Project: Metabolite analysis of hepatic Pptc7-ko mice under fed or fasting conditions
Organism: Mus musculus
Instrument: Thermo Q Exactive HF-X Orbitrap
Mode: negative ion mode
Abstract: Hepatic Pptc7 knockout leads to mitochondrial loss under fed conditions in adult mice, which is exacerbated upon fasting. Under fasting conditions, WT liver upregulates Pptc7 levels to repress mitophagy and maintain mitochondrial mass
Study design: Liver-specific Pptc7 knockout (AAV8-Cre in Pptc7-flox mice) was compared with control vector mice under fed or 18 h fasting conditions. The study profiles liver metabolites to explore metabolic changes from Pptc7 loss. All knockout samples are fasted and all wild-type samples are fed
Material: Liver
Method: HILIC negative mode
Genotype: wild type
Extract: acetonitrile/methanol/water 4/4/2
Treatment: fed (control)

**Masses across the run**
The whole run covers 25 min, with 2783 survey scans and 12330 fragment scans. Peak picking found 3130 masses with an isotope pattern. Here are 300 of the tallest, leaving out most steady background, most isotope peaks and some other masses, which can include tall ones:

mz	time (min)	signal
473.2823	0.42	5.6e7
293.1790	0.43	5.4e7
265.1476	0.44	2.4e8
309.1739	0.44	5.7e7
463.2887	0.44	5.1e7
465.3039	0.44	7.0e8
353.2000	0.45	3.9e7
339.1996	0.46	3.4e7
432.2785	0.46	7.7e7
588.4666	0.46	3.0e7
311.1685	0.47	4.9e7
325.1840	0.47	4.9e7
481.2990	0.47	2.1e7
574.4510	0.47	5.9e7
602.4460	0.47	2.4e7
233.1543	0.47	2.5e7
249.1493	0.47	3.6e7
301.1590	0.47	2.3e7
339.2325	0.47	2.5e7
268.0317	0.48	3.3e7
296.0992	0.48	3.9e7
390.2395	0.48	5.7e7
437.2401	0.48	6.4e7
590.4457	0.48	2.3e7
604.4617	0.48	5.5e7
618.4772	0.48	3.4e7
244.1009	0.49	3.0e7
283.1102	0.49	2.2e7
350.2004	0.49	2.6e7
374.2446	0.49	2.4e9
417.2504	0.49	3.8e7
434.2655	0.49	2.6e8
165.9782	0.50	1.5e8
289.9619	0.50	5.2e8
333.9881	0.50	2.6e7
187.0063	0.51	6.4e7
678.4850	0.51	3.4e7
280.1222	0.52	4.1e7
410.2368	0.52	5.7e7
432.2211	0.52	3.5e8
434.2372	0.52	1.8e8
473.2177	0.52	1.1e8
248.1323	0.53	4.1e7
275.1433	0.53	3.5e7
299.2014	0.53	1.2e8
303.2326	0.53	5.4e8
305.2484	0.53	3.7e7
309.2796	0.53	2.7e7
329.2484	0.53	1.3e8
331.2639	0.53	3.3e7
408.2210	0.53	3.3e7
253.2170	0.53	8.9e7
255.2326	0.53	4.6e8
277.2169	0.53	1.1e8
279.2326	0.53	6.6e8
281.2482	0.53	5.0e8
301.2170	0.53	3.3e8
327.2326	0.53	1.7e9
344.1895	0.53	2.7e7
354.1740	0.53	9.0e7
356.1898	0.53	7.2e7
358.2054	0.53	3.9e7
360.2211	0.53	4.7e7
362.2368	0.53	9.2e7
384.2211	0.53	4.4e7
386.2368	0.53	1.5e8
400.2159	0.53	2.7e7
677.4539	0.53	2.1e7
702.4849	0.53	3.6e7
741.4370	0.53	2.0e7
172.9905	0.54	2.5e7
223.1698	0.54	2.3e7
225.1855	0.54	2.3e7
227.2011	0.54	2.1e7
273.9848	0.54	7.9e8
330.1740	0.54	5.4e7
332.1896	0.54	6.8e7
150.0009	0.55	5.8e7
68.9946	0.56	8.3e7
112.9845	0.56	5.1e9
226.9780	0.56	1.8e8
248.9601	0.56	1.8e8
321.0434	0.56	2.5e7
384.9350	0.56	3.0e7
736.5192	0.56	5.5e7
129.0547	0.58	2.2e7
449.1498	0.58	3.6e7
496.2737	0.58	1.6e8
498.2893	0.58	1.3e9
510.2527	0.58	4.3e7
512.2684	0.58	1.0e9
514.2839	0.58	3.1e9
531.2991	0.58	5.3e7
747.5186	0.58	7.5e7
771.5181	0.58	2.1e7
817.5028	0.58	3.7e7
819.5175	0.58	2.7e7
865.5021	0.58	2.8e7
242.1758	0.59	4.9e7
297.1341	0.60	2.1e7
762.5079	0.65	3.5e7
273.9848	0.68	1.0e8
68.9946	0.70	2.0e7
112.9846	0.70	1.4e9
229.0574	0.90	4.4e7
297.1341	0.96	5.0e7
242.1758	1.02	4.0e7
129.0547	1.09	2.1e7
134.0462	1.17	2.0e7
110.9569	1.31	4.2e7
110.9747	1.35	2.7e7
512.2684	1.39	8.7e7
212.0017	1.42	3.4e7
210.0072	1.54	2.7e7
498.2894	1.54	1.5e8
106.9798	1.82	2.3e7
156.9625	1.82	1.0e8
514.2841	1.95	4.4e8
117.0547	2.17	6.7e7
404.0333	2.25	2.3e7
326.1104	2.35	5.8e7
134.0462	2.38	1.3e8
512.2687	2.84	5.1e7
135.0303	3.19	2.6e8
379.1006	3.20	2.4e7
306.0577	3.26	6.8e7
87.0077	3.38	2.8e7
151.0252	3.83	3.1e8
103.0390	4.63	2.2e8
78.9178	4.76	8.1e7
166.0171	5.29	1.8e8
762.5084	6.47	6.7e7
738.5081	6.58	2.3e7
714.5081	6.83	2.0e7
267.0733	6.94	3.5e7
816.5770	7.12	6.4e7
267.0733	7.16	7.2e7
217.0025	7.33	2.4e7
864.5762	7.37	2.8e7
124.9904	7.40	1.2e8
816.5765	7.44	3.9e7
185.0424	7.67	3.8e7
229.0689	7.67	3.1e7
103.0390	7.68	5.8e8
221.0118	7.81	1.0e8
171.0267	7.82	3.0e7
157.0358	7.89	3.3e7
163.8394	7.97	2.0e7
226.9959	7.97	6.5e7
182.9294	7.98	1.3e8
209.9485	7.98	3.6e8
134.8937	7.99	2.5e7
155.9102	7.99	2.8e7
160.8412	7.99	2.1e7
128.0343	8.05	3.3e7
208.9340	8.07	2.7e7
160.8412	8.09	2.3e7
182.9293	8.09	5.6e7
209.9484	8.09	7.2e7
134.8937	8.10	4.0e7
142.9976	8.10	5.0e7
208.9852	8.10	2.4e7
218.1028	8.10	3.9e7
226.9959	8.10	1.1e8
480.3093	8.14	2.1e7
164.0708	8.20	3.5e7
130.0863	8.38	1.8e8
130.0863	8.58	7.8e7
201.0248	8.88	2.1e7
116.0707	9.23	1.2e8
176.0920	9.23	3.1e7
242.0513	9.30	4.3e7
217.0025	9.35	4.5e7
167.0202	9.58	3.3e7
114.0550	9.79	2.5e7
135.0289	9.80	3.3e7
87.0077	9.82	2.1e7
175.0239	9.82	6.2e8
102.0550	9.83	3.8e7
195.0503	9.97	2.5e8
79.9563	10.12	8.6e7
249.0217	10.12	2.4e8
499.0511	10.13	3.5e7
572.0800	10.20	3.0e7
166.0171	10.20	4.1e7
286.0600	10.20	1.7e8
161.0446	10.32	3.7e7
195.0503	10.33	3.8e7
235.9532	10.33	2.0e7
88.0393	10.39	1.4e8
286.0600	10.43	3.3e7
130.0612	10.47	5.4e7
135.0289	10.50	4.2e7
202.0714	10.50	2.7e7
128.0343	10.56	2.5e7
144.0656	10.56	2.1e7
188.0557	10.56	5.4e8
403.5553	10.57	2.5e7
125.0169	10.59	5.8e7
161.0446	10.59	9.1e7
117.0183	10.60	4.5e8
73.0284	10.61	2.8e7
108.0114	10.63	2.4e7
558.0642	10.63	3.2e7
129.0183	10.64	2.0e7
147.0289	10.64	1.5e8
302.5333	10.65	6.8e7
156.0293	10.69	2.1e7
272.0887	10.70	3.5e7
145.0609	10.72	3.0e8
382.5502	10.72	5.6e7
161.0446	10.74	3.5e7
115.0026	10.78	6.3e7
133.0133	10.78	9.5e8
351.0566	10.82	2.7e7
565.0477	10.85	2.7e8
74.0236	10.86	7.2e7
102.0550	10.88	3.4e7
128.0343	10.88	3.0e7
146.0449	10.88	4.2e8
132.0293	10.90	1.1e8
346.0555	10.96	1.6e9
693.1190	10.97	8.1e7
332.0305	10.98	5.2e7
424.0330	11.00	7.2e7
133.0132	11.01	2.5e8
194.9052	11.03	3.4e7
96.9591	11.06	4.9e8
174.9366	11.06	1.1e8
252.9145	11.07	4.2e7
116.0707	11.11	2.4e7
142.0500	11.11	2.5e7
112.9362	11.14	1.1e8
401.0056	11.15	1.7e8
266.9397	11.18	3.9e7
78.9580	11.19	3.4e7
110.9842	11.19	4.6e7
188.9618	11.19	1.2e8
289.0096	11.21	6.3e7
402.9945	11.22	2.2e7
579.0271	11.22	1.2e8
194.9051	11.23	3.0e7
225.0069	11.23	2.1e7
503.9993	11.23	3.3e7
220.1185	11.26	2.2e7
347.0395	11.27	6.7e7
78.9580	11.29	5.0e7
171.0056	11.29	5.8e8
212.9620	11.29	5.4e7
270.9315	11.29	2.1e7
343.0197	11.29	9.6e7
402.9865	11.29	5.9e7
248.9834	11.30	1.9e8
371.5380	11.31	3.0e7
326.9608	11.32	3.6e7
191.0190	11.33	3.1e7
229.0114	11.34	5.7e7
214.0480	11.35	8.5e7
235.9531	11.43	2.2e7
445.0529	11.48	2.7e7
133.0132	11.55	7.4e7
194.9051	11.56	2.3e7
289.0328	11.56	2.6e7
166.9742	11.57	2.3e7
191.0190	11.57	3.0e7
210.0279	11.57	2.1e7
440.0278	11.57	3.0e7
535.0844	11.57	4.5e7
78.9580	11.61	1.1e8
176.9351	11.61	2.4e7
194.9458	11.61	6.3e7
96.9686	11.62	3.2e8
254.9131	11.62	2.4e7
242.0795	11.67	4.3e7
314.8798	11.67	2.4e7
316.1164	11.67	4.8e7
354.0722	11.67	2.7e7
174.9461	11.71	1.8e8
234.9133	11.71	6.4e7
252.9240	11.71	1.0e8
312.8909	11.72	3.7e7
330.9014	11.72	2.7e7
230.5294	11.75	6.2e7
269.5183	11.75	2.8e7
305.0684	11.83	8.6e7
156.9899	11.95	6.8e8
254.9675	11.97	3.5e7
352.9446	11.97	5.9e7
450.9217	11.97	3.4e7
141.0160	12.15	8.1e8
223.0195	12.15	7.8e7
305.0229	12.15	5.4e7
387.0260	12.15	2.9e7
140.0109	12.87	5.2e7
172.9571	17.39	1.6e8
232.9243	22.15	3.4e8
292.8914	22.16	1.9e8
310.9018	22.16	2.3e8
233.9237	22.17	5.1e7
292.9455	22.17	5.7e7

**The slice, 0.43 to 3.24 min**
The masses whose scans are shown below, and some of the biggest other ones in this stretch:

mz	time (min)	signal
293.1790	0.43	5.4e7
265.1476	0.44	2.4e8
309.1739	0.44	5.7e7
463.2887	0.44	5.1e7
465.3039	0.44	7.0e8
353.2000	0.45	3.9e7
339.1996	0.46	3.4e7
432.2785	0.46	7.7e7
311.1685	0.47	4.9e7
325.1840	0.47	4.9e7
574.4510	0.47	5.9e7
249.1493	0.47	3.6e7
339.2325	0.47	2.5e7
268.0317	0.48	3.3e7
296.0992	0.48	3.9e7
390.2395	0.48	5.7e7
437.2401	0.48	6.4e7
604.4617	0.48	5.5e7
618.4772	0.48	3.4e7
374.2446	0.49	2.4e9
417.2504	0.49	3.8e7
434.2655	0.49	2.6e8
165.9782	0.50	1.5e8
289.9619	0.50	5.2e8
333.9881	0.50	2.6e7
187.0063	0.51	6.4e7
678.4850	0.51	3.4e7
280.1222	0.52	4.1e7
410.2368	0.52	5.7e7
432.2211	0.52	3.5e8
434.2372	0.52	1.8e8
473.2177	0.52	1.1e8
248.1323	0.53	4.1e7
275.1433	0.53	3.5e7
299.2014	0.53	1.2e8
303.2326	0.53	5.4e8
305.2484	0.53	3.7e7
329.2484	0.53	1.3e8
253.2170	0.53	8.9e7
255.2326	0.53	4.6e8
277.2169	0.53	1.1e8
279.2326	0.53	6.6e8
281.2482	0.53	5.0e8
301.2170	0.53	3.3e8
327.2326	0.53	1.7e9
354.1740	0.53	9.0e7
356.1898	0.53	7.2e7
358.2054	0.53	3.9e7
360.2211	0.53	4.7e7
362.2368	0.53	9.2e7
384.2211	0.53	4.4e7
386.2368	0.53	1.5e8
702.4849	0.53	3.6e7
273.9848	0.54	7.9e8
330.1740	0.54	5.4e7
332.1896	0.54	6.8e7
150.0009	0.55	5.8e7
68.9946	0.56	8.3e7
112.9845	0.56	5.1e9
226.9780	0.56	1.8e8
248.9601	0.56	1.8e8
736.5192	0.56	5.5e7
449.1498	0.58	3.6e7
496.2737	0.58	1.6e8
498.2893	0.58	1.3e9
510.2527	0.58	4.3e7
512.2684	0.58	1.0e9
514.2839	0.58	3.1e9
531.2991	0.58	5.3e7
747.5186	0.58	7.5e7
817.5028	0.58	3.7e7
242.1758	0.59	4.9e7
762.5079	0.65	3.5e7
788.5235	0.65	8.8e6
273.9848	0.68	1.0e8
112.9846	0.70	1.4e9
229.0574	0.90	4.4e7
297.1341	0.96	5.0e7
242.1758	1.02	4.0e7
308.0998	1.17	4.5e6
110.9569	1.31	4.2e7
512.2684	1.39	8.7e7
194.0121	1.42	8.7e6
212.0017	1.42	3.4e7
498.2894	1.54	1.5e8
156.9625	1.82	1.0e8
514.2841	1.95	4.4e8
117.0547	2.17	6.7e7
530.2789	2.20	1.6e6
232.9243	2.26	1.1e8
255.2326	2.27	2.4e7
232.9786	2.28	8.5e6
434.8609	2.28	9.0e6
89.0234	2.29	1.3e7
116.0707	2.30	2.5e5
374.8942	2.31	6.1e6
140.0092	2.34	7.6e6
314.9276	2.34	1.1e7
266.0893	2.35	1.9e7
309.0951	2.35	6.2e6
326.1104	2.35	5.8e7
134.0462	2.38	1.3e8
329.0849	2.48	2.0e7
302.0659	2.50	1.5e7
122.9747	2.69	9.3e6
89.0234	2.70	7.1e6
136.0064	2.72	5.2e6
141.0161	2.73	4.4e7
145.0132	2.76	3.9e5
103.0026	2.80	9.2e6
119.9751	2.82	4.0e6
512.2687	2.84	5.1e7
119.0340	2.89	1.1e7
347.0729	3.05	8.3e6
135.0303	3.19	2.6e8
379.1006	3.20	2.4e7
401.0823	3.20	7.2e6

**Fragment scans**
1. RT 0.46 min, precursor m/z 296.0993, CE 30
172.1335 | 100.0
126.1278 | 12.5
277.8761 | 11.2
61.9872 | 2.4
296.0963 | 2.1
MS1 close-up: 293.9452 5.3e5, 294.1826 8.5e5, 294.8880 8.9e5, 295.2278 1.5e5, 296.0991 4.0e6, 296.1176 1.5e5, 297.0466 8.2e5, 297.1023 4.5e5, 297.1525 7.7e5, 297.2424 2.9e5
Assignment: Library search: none. Candidate ion formulas, none certain: C10H18NO9- 0.52; C11H22NO4S2- 0.10.

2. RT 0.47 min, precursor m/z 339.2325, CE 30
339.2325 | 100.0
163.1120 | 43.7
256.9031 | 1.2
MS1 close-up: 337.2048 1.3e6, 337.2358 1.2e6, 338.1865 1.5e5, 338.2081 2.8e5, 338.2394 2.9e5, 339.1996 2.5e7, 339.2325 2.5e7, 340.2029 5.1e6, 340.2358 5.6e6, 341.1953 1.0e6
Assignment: Tentatively 2,2`-Methylenebis(6-tert-butyl-p-cresol), Cc1cc(Cc2cc(C)cc(C(C)(C)C)c2O)c(O)c(C(C)(C)C)c1 (C23H32O2, [M-H]-). Class: Benzene and substituted derivatives. The spectrum may be mixed.
Peak formulas, by exact mass: m/z 339.2325 C23H31O2- precursor; m/z 163.1120 C11H15O-
Possible structures for C23H32O2 [M-H]- (probability): 51% 2,2`-Methylenebis(6-tert-butyl-p-cresol), Cc1cc(Cc2cc(C)cc(C(C)(C)C)c2O)c(O)c(C(C)(C)C)c1; 3% Cc1cc(O)c(C(C)(C)C)cc1Cc1cc(C(C)(C)C)c(O)cc1C; 46% none of these

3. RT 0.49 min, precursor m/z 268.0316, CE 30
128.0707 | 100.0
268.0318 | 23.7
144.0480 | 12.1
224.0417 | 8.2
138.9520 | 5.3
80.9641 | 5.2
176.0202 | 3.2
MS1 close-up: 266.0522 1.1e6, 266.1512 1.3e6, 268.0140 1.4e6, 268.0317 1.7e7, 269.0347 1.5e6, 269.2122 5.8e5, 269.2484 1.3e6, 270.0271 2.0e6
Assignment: Level 4: C8H15NO5S2 | [M-H]-.
Peak formulas, by exact mass: m/z 268.0318 C8H14NO5S2- precursor; m/z 144.0480 C6H10NOS-; m/z 138.9520 C2H3O3S2-; m/z 128.0707 C6H10NO2-; m/z 80.9641 HO3S-

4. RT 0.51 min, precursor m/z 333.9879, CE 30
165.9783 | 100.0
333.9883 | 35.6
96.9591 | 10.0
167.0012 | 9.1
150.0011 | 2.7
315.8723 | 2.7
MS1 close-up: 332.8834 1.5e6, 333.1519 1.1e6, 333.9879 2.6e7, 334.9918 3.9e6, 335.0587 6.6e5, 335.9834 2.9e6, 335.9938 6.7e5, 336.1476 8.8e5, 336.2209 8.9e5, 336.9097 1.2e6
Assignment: Likely formula C11H13NO5S3 ([M-H]-, ion C11H12NO5S3-). Class: Benzothiazoles.
Peak formulas, by exact mass: m/z 333.9883 C11H12NO5S3- precursor; m/z 167.0012 C4H7O5S-; m/z 165.9783 C7H4NS2-; m/z 96.9591 HO4S-
Possible structures for C11H13NO5S3 [M-H]- (probability): 11% O=S(=O)(O)OCCOCCSc1nc2ccccc2s1 (in silico); 89% none of these

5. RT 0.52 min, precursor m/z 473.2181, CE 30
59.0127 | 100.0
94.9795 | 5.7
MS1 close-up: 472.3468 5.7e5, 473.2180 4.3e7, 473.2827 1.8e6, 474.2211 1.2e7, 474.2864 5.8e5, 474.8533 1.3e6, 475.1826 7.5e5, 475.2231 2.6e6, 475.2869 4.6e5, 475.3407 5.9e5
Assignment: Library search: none. Formula: undetermined.

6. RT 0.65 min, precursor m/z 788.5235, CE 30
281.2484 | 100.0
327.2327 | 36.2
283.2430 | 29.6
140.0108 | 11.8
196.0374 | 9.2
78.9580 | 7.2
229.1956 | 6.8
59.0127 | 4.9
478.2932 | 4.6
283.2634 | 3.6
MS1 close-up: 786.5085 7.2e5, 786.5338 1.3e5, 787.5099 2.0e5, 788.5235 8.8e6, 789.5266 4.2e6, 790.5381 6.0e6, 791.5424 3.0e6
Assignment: [M-H]- of PE 18:1_22:6, C45H76NO8P (rule-based lipid annotation).
Peak formulas, by exact mass: m/z 478.2932 C30H40NO4-; m/z 229.1956 C17H25-; m/z 196.0374 C5H11NO5P-; m/z 140.0108 C2H7NO4P-; m/z 78.9580 O3P-; m/z 59.0127 C2H3O2-

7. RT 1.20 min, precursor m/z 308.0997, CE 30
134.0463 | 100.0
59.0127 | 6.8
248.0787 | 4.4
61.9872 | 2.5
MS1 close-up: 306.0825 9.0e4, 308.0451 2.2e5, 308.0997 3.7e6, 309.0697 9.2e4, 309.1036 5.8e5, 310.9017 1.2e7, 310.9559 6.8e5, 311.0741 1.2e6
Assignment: Likely formula C12H15N5O5 ([M-H]-, ion C12H14N5O5-). Class: Purine nucleosides.
Peak formulas, by exact mass: m/z 134.0463 C5H4N5-; m/z 59.0127 C2H3O2-
Possible structures for C12H15N5O5 [M-H]- (probability): 37% CC(=O)OCC1OC(n2cnc3c(N)ncnc32)C(O)C1O; 7% CC(=O)OC1C(CO)OC(n2cnc3c(N)ncnc32)C1O; 5% CC(=O)OC1C(O)C(CO)OC1n1cnc2c(N)ncnc21; 51% none of these

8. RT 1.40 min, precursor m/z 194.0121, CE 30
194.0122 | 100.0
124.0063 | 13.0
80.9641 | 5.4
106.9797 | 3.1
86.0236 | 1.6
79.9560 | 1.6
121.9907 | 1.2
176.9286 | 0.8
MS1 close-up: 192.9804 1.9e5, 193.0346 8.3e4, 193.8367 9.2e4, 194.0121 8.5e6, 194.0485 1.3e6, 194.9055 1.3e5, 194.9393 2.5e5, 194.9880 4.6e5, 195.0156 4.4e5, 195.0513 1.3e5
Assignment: Likely formula C5H9NO5S ([M-H]-, ion C5H8NO5S-). Class: Organic sulfonic acids and derivatives.
Peak formulas, by exact mass: m/z 194.0122 C5H8NO5S- precursor; m/z 124.0063 C2H6NO3S-; m/z 121.9907 C2H4NO3S-; m/z 106.9797 C2H3O3S-; m/z 86.0236 C3H4NO2-; m/z 80.9641 HO3S-
Possible structures for C5H9NO5S [M-H]- (probability): 22% 2-(2-oxopropanoylamino)ethanesulfonic acid, CC(=O)C(=O)NCCS(=O)(=O)O (in silico); 78% none of these

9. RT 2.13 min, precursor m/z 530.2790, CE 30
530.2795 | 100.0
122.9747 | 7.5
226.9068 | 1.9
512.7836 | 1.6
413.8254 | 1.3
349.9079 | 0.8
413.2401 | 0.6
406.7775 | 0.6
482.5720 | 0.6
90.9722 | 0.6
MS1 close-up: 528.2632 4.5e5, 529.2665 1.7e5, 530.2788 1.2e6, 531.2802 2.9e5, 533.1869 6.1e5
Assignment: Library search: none. Candidate ion formulas, none certain: C26H44NO8S- 0.16.

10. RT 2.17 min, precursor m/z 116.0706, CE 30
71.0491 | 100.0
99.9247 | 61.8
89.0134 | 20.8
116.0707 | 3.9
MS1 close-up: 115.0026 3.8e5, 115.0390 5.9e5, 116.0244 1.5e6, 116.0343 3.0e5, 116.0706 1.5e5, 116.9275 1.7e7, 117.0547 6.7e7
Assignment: Likely formula C5H11NO2 ([M-H]-, ion C5H10NO2-). The spectrum may be mixed.
Peak formulas, by exact mass: m/z 116.0707 C5H10NO2- precursor; m/z 71.0491 C4H7O-

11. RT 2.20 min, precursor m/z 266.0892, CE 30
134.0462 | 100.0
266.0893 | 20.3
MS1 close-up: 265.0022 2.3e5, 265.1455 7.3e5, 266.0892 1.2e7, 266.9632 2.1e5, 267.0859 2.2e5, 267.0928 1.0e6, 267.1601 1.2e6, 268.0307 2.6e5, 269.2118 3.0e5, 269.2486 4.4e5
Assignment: Likely Adenosine, Nc1ncnc2c1ncn2C1OC(CO)C(O)C1O (C10H13N5O4, [M-H]-).
Peak formulas, by exact mass: m/z 266.0893 C10H12N5O4- precursor; m/z 134.0462 C5H4N5- deprotonated adenine
Possible structures for C10H13N5O4 [M-H]- (probability): 79% Adenosine, Nc1ncnc2c1ncn2C1OC(CO)C(O)C1O; 21% none of these

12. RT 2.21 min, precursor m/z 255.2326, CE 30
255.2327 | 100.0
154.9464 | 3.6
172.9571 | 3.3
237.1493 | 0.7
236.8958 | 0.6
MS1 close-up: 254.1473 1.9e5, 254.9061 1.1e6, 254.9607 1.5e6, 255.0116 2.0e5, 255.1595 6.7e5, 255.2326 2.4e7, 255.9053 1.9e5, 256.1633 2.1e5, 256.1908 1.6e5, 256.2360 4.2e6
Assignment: Ion formula C16H31O2-; adduct and structure open.

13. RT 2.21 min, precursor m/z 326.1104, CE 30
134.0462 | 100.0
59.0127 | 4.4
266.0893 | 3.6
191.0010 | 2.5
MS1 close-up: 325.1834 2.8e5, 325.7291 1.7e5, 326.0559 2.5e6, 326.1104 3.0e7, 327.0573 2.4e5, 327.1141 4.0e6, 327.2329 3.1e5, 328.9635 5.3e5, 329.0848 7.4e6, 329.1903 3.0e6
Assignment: Appears at about the same time as scan 11, and the two masses fit one molecule, C10H13N5O4, as [M-H]- there and [M+CH3COO]- here. Likely Adenosine, Nc1ncnc2c1ncn2C1OC(CO)C(O)C1O (C10H13N5O4, [M+CH3COO]-). Class: Purine nucleosides.
Peak formulas, by exact mass: m/z 134.0462 C5H4N5- deprotonated adenine; m/z 59.0127 C2H3O2-
Possible structures for C10H13N5O4 [M+CH3COO]- (probability): 72% Adenosine, Nc1ncnc2c1ncn2C1OC(CO)C(O)C1O; 28% none of these

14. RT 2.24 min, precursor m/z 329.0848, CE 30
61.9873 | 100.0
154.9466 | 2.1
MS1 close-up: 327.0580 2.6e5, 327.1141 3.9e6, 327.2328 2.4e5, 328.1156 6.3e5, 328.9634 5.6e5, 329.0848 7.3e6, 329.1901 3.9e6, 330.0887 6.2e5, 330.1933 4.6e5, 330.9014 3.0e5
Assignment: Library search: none. Formula: undetermined.

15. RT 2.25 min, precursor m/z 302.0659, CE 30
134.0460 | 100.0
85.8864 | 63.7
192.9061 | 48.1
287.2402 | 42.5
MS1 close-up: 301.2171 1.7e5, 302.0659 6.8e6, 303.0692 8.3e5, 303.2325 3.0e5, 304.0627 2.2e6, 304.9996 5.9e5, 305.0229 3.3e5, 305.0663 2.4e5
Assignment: Tentatively Adenosine, Nc1ncnc2c1ncn2C1OC(CO)C(O)C1O (C10H13N5O4, [M+Cl]-).

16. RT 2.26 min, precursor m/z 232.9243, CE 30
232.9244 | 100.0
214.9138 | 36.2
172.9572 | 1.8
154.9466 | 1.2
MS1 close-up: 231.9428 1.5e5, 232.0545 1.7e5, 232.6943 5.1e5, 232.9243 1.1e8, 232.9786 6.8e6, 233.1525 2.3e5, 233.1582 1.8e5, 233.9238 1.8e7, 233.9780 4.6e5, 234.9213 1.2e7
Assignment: Likely inorganic or metal-containing ion.

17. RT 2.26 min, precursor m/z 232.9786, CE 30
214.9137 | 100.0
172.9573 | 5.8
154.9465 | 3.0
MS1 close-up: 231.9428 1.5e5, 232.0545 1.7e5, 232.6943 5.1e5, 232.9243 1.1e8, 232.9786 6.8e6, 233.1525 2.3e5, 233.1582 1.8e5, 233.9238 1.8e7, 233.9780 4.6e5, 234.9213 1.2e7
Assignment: Likely inorganic or metal-containing ion. The spectrum may be mixed.

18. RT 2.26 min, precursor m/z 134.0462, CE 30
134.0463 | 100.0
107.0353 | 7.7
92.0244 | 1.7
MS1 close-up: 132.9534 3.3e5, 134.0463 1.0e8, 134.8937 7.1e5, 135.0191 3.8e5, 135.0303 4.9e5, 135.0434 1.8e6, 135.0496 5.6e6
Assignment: Likely inorganic or metal-containing ion. This scan alone may not settle the call.

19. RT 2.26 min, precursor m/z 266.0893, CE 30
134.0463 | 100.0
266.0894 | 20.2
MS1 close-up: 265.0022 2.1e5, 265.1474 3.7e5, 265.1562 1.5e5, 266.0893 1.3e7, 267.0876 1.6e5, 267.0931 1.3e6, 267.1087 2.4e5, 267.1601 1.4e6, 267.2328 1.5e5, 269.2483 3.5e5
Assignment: Tentatively Adenosine, Nc1ncnc2c1ncn2C1OC(CO)C(O)C1O (C10H13N5O4, [M-H]-). Class: Purine nucleosides. This ion alone may not settle the call.
Peak formulas, by exact mass: m/z 266.0894 C10H12N5O4- precursor; m/z 134.0463 C5H4N5-

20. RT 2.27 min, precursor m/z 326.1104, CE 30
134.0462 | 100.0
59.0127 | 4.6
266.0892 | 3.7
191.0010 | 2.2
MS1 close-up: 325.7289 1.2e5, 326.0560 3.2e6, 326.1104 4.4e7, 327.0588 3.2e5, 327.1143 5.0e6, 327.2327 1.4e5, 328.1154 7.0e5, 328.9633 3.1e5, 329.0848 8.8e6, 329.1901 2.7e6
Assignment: Elutes with scan 11, and the two masses fit one molecule, C10H13N5O4, as [M-H]- there and [M+CH3COO]- here. Likely Adenosine, Nc1ncnc2c1ncn2C1OC(CO)C(O)C1O (C10H13N5O4, [M+CH3COO]-). Class: Purine nucleosides.
Peak formulas, by exact mass: m/z 134.0462 C5H4N5- deprotonated adenine; m/z 59.0127 C2H3O2-
Possible structures for C10H13N5O4 [M+CH3COO]- (probability): 72% Adenosine, Nc1ncnc2c1ncn2C1OC(CO)C(O)C1O; 28% none of these

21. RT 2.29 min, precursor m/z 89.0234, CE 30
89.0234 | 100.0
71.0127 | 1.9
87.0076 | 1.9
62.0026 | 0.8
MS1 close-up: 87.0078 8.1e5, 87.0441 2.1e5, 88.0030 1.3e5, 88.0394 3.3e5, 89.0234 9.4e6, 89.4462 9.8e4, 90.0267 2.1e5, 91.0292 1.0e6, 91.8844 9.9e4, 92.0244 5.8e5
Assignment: Likely formula C3H6O3 ([M-H]-, ion C3H5O3-).

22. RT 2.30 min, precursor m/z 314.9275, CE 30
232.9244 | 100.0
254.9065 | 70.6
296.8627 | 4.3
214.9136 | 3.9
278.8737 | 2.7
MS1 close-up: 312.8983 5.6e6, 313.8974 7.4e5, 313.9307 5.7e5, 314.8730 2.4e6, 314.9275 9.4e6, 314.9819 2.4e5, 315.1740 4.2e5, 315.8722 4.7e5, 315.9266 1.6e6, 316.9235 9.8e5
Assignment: Likely inorganic or metal-containing ion.

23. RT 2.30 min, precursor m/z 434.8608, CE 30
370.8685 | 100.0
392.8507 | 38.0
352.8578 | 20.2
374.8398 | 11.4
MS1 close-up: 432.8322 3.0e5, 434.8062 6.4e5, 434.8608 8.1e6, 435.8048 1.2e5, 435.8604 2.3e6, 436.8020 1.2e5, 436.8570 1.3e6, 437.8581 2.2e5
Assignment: Likely inorganic or metal-containing ion.

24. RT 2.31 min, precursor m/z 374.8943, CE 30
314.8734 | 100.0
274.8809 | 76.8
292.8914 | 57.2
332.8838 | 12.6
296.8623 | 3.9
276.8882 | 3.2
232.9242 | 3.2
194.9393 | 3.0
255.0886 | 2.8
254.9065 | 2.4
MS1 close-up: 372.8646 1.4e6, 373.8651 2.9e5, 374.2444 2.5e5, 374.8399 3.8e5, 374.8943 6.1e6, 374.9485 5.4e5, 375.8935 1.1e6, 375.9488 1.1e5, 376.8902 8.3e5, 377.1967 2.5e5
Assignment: Likely inorganic or metal-containing ion.

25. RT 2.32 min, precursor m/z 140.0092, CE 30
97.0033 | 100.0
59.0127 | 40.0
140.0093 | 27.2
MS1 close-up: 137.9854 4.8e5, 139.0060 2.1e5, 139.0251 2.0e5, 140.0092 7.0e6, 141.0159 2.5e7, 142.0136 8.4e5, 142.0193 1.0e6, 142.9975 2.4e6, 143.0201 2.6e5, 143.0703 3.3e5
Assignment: Likely formula C4H3N3O3 ([M-H]-, ion C4H2N3O3-).
Peak formulas, by exact mass: m/z 140.0093 C4H2N3O3- precursor; m/z 97.0033 C3HN2O2-

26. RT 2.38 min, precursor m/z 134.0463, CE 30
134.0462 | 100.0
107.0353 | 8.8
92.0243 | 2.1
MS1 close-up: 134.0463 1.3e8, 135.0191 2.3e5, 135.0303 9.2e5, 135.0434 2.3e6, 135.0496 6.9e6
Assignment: Likely inorganic or metal-containing ion. This scan alone may not settle the call.

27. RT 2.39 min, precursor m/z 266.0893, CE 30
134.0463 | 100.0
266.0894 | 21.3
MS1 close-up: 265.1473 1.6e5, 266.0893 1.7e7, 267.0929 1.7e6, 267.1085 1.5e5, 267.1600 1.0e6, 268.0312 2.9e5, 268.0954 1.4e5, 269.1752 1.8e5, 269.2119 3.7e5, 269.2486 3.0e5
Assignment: Tentatively Adenosine, Nc1ncnc2c1ncn2C1OC(CO)C(O)C1O (C10H13N5O4, [M-H]-). Class: Purine nucleosides. This ion alone may not settle the call.
Peak formulas, by exact mass: m/z 266.0894 C10H12N5O4- precursor; m/z 134.0463 C5H4N5-

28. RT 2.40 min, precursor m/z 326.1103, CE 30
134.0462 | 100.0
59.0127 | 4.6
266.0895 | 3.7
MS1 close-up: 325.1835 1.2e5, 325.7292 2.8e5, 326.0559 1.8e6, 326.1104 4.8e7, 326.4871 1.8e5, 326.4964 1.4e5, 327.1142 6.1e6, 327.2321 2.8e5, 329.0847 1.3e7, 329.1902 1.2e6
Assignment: Elutes with scan 11, and together they fit one molecule, C10H13N5O4, as [M-H]- there and [M+CH3COO]- here. Likely Adenosine, Nc1ncnc2c1ncn2C1OC(CO)C(O)C1O (C10H13N5O4, [M+CH3COO]-). Class: Purine nucleosides.
Peak formulas, by exact mass: m/z 134.0462 C5H4N5- deprotonated adenine; m/z 59.0127 C2H3O2-
Possible structures for C10H13N5O4 [M+CH3COO]- (probability): 72% Adenosine, Nc1ncnc2c1ncn2C1OC(CO)C(O)C1O; 28% none of these

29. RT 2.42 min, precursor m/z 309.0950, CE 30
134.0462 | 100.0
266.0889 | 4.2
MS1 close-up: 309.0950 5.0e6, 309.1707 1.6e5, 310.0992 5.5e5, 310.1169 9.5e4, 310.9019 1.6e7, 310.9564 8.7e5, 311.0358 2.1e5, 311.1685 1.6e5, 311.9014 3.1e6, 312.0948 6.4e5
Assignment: Likely formula C11H14N6O5 ([M-H]-, ion C11H13N6O5-). Class: Purine nucleosides.
Peak formulas, by exact mass: m/z 266.0889 C10H12N5O4-; m/z 134.0462 C5H4N5-

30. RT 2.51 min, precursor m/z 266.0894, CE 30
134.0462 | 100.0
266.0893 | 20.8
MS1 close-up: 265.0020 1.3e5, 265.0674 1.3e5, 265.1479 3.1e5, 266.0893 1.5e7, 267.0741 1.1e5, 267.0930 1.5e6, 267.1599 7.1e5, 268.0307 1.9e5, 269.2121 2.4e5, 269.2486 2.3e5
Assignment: Tentatively Adenosine, Nc1ncnc2c1ncn2C1OC(CO)C(O)C1O (C10H13N5O4, [M-H]-). Class: Purine nucleosides. This ion alone may not settle the call.
Peak formulas, by exact mass: m/z 266.0893 C10H12N5O4- precursor; m/z 134.0462 C5H4N5-

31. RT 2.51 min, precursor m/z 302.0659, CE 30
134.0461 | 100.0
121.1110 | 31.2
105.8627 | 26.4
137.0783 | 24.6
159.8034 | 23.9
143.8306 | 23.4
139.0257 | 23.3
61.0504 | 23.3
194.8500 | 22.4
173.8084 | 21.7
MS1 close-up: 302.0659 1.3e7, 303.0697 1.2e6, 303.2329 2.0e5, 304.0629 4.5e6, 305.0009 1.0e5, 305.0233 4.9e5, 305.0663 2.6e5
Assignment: Tentatively Adenosine, Nc1ncnc2c1ncn2C1OC(CO)C(O)C1O (C10H13N5O4, [M+Cl]-). Much of the strong signal is not assigned to this ion.

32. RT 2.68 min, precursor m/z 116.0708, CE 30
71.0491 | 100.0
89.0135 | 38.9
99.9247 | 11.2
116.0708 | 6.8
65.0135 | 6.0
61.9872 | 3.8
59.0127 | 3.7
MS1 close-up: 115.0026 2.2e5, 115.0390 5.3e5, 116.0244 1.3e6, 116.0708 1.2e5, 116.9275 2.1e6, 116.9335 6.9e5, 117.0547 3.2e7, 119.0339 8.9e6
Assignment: Likely formula C5H11NO2 ([M-H]-, ion C5H10NO2-). The spectrum may be mixed.
Peak formulas, by exact mass: m/z 116.0708 C5H10NO2- precursor; m/z 71.0491 C4H7O-

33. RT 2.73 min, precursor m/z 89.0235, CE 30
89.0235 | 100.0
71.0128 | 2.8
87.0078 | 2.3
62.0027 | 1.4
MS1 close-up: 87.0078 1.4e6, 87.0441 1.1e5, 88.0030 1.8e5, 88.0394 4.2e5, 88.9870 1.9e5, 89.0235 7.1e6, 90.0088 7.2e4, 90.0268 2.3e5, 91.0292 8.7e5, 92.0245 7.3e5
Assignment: Likely formula C3H6O3 ([M-H]-, ion C3H5O3-).

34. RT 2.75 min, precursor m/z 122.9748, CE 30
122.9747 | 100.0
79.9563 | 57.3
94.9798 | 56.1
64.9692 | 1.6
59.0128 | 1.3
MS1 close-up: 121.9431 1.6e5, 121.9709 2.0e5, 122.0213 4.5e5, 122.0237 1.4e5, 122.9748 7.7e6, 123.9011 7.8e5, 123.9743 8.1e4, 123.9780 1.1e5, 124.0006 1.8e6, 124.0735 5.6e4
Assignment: Likely formula C2H4O4S ([M-H]-, ion C2H3O4S-). Class: Organic sulfonic acids and derivatives.
Peak formulas, by exact mass: m/z 122.9747 C2H3O4S- precursor; m/z 94.9798 CH3O3S-
Possible structures for C2H4O4S [M-H]- (probability): 39% Sulfoacetaldehyde, O=CCS(=O)(=O)O; 4% oxirane-2-sulfonic acid, O=S(=O)(O)C1CO1; 57% none of these

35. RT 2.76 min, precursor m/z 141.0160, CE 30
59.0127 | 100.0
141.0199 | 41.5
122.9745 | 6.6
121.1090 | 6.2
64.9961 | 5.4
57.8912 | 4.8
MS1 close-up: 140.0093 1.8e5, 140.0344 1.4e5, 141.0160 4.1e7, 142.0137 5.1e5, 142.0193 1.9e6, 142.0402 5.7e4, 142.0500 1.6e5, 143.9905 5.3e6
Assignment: Tentative composition C4H6NaO4-. This ion alone may not settle the call.
Peak formulas, by exact mass: m/z 59.0127 C2H3O2-

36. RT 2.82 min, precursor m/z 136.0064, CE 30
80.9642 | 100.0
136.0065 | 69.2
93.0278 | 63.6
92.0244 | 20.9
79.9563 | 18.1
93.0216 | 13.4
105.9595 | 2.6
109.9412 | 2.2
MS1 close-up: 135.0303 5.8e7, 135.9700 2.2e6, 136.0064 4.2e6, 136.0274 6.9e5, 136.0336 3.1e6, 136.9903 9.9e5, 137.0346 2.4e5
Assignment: Likely inorganic or metal-containing ion. The spectrum may be mixed.

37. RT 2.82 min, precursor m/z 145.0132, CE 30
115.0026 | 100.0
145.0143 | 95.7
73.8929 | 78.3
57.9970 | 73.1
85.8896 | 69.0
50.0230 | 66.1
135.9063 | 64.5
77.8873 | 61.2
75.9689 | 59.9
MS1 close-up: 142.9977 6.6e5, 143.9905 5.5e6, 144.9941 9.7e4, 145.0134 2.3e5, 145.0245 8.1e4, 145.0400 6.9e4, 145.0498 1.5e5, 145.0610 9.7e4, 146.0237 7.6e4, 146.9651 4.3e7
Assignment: Likely inorganic or metal-containing ion. The spectrum may be mixed.

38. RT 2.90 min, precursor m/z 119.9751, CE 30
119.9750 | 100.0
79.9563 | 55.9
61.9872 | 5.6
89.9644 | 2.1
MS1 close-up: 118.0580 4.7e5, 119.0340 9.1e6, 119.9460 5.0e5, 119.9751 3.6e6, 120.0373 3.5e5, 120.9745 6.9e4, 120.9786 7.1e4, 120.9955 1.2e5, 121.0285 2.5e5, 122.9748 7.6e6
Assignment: Tentative composition C2H2NO3S-.

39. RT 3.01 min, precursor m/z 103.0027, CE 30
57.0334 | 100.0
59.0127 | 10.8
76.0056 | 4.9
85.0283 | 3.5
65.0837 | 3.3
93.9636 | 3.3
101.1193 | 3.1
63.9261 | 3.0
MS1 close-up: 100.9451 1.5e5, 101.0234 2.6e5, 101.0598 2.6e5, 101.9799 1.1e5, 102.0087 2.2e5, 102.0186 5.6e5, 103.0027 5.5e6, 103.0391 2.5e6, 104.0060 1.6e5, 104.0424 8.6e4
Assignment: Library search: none. Formula: undetermined. Precursor loses CO2 to 59.0127.

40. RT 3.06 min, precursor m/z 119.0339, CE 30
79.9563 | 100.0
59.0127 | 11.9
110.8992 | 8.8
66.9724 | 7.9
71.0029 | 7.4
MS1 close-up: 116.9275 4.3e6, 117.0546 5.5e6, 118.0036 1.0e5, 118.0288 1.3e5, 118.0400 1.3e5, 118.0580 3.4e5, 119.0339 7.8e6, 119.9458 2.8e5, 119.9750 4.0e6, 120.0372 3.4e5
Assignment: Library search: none. Formula: undetermined. Precursor loses C2H4O2 to 59.0127.

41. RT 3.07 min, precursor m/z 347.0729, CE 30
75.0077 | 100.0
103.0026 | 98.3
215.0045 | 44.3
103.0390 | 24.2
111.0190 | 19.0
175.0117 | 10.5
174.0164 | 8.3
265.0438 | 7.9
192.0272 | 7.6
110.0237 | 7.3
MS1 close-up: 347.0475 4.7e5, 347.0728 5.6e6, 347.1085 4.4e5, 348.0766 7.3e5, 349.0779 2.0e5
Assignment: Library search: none. Formula: undetermined.

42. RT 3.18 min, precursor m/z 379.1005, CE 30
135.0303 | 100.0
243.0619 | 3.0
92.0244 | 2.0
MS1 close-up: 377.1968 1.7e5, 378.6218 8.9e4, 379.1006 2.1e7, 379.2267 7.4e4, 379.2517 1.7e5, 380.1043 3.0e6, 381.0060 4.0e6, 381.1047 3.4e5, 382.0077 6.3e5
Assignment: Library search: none. Formula: undetermined.

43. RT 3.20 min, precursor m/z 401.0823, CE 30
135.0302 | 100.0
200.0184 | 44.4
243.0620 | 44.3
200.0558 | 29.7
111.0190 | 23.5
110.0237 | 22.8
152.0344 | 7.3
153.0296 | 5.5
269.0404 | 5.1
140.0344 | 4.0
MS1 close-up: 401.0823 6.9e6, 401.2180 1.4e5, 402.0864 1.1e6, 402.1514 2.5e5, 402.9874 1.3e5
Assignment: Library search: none. Formula: undetermined.

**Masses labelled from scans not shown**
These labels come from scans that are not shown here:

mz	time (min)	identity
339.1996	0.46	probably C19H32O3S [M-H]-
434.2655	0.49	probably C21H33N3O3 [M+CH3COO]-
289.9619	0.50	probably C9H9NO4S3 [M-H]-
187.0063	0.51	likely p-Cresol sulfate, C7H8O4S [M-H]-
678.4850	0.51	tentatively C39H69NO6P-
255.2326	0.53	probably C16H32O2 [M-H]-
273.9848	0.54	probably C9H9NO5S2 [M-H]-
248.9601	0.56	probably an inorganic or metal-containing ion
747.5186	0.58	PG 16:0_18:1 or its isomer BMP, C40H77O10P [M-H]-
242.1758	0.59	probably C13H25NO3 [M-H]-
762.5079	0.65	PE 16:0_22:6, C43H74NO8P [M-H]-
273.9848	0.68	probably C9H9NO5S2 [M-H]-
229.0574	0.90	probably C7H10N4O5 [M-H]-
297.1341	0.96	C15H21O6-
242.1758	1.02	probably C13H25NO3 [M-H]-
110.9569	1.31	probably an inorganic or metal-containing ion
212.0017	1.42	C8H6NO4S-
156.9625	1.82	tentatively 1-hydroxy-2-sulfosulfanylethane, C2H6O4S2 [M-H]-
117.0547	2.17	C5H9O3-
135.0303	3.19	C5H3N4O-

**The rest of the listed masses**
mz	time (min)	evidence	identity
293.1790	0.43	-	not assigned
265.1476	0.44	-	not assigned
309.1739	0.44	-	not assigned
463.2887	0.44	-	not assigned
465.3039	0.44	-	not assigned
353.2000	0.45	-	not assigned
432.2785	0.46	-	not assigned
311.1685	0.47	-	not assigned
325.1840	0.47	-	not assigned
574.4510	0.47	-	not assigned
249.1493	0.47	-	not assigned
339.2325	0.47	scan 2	tentatively 2,2`-Methylenebis(6-tert-butyl-p-cresol), C23H32O2 [M-H]- (the spectrum may be mixed), usually a lab contaminant
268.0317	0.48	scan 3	probably C8H15NO5S2 [M-H]-
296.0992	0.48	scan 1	not assigned
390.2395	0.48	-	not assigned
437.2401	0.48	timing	probably [M+NO3]- of the molecule that gives 434.2655 (C21H33N3O3)
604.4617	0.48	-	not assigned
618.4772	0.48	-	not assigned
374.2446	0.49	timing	probably [M-H]- of the molecule that gives 434.2655 (C21H33N3O3)
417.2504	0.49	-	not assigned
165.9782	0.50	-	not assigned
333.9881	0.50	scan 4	probably C11H13NO5S3 [M-H]-
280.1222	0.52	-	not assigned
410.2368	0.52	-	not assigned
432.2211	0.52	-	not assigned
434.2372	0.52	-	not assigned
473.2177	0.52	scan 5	not assigned
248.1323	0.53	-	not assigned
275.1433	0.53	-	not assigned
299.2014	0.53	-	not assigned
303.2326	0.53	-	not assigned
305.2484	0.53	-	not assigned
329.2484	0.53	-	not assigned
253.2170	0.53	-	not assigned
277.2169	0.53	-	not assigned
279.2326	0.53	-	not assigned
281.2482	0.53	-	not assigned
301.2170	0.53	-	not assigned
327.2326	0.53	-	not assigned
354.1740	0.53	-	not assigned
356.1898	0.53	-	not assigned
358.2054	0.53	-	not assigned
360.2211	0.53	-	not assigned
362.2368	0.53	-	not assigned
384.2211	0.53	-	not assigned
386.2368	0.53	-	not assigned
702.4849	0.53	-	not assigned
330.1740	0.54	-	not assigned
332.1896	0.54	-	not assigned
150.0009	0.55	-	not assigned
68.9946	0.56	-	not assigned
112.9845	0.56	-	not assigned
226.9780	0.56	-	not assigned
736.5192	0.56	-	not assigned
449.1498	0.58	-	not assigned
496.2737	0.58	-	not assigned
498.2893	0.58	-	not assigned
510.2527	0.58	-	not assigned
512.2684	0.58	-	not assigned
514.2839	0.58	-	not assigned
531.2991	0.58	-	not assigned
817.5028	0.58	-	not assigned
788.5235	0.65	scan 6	PE 18:1_22:6, C45H76NO8P [M-H]-
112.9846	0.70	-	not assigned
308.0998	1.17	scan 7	probably C12H15N5O5 [M-H]-
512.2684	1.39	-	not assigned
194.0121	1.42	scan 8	probably C5H9NO5S [M-H]-
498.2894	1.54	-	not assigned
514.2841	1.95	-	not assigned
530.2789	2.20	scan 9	not assigned
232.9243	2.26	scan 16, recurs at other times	probably an inorganic or metal-containing ion (perhaps background, or a peak's tail)
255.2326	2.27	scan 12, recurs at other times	probably C16H31O2- (perhaps background, or a peak's tail)
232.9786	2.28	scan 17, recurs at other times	probably an inorganic or metal-containing ion (perhaps background, or a peak's tail)
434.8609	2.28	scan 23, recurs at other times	probably an inorganic or metal-containing ion (perhaps background, or a peak's tail)
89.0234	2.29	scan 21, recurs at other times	probably C3H6O3 [M-H]- (perhaps background, or a peak's tail)
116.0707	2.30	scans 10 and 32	probably C5H11NO2 [M-H]- (the spectrum may be mixed)
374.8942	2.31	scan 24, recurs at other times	probably an inorganic or metal-containing ion (perhaps background, or a peak's tail)
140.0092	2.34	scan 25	probably C4H3N3O3 [M-H]-
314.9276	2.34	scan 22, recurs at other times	probably an inorganic or metal-containing ion (perhaps background, or a peak's tail)
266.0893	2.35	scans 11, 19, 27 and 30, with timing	probably [M-H]- of the molecule that gives 326.1104 (likely Adenosine)
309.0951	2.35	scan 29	probably C11H14N6O5 [M-H]-
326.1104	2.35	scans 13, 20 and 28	likely Adenosine, C10H13N5O4 [M+CH3COO]-
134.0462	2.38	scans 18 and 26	probably an inorganic or metal-containing ion
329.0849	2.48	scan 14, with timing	probably [M+NO3]- of the molecule that gives 302.0659 (tentatively Adenosine)
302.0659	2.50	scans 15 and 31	tentatively Adenosine, C10H13N5O4 [M+Cl]-
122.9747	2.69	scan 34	probably C2H4O4S [M-H]-
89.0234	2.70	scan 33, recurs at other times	probably C3H6O3 [M-H]- (perhaps background, or a peak's tail)
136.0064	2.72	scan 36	probably an inorganic or metal-containing ion
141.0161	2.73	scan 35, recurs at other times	tentatively C4H6NaO4- (perhaps background, or a peak's tail)
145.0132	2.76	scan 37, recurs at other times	probably an inorganic or metal-containing ion (perhaps background, or a peak's tail)
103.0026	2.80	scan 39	not assigned
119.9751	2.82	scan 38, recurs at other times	tentatively C2H2NO3S- (perhaps background, or a peak's tail)
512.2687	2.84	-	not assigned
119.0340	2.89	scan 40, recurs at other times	not assigned (perhaps background, or a peak's tail)
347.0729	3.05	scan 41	not assigned
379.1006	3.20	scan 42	not assigned
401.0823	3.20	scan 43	not assigned

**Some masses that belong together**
- At 0.49 min, 3 masses probably come from one molecule, C21H33N3O3: 434.2655 [M+CH3COO]-, 374.2446 [M-H]- and 437.2401 [M+NO3]-.
- At 2.35 min, 2 masses probably come from one molecule, likely Adenosine (C10H13N5O4): 326.1104 [M+CH3COO]- and 266.0893 [M-H]-.
- At 2.50 min, 2 masses probably come from one molecule, tentatively Adenosine (C10H13N5O4): 302.0659 [M+Cl]- and 329.0849 [M+NO3]-.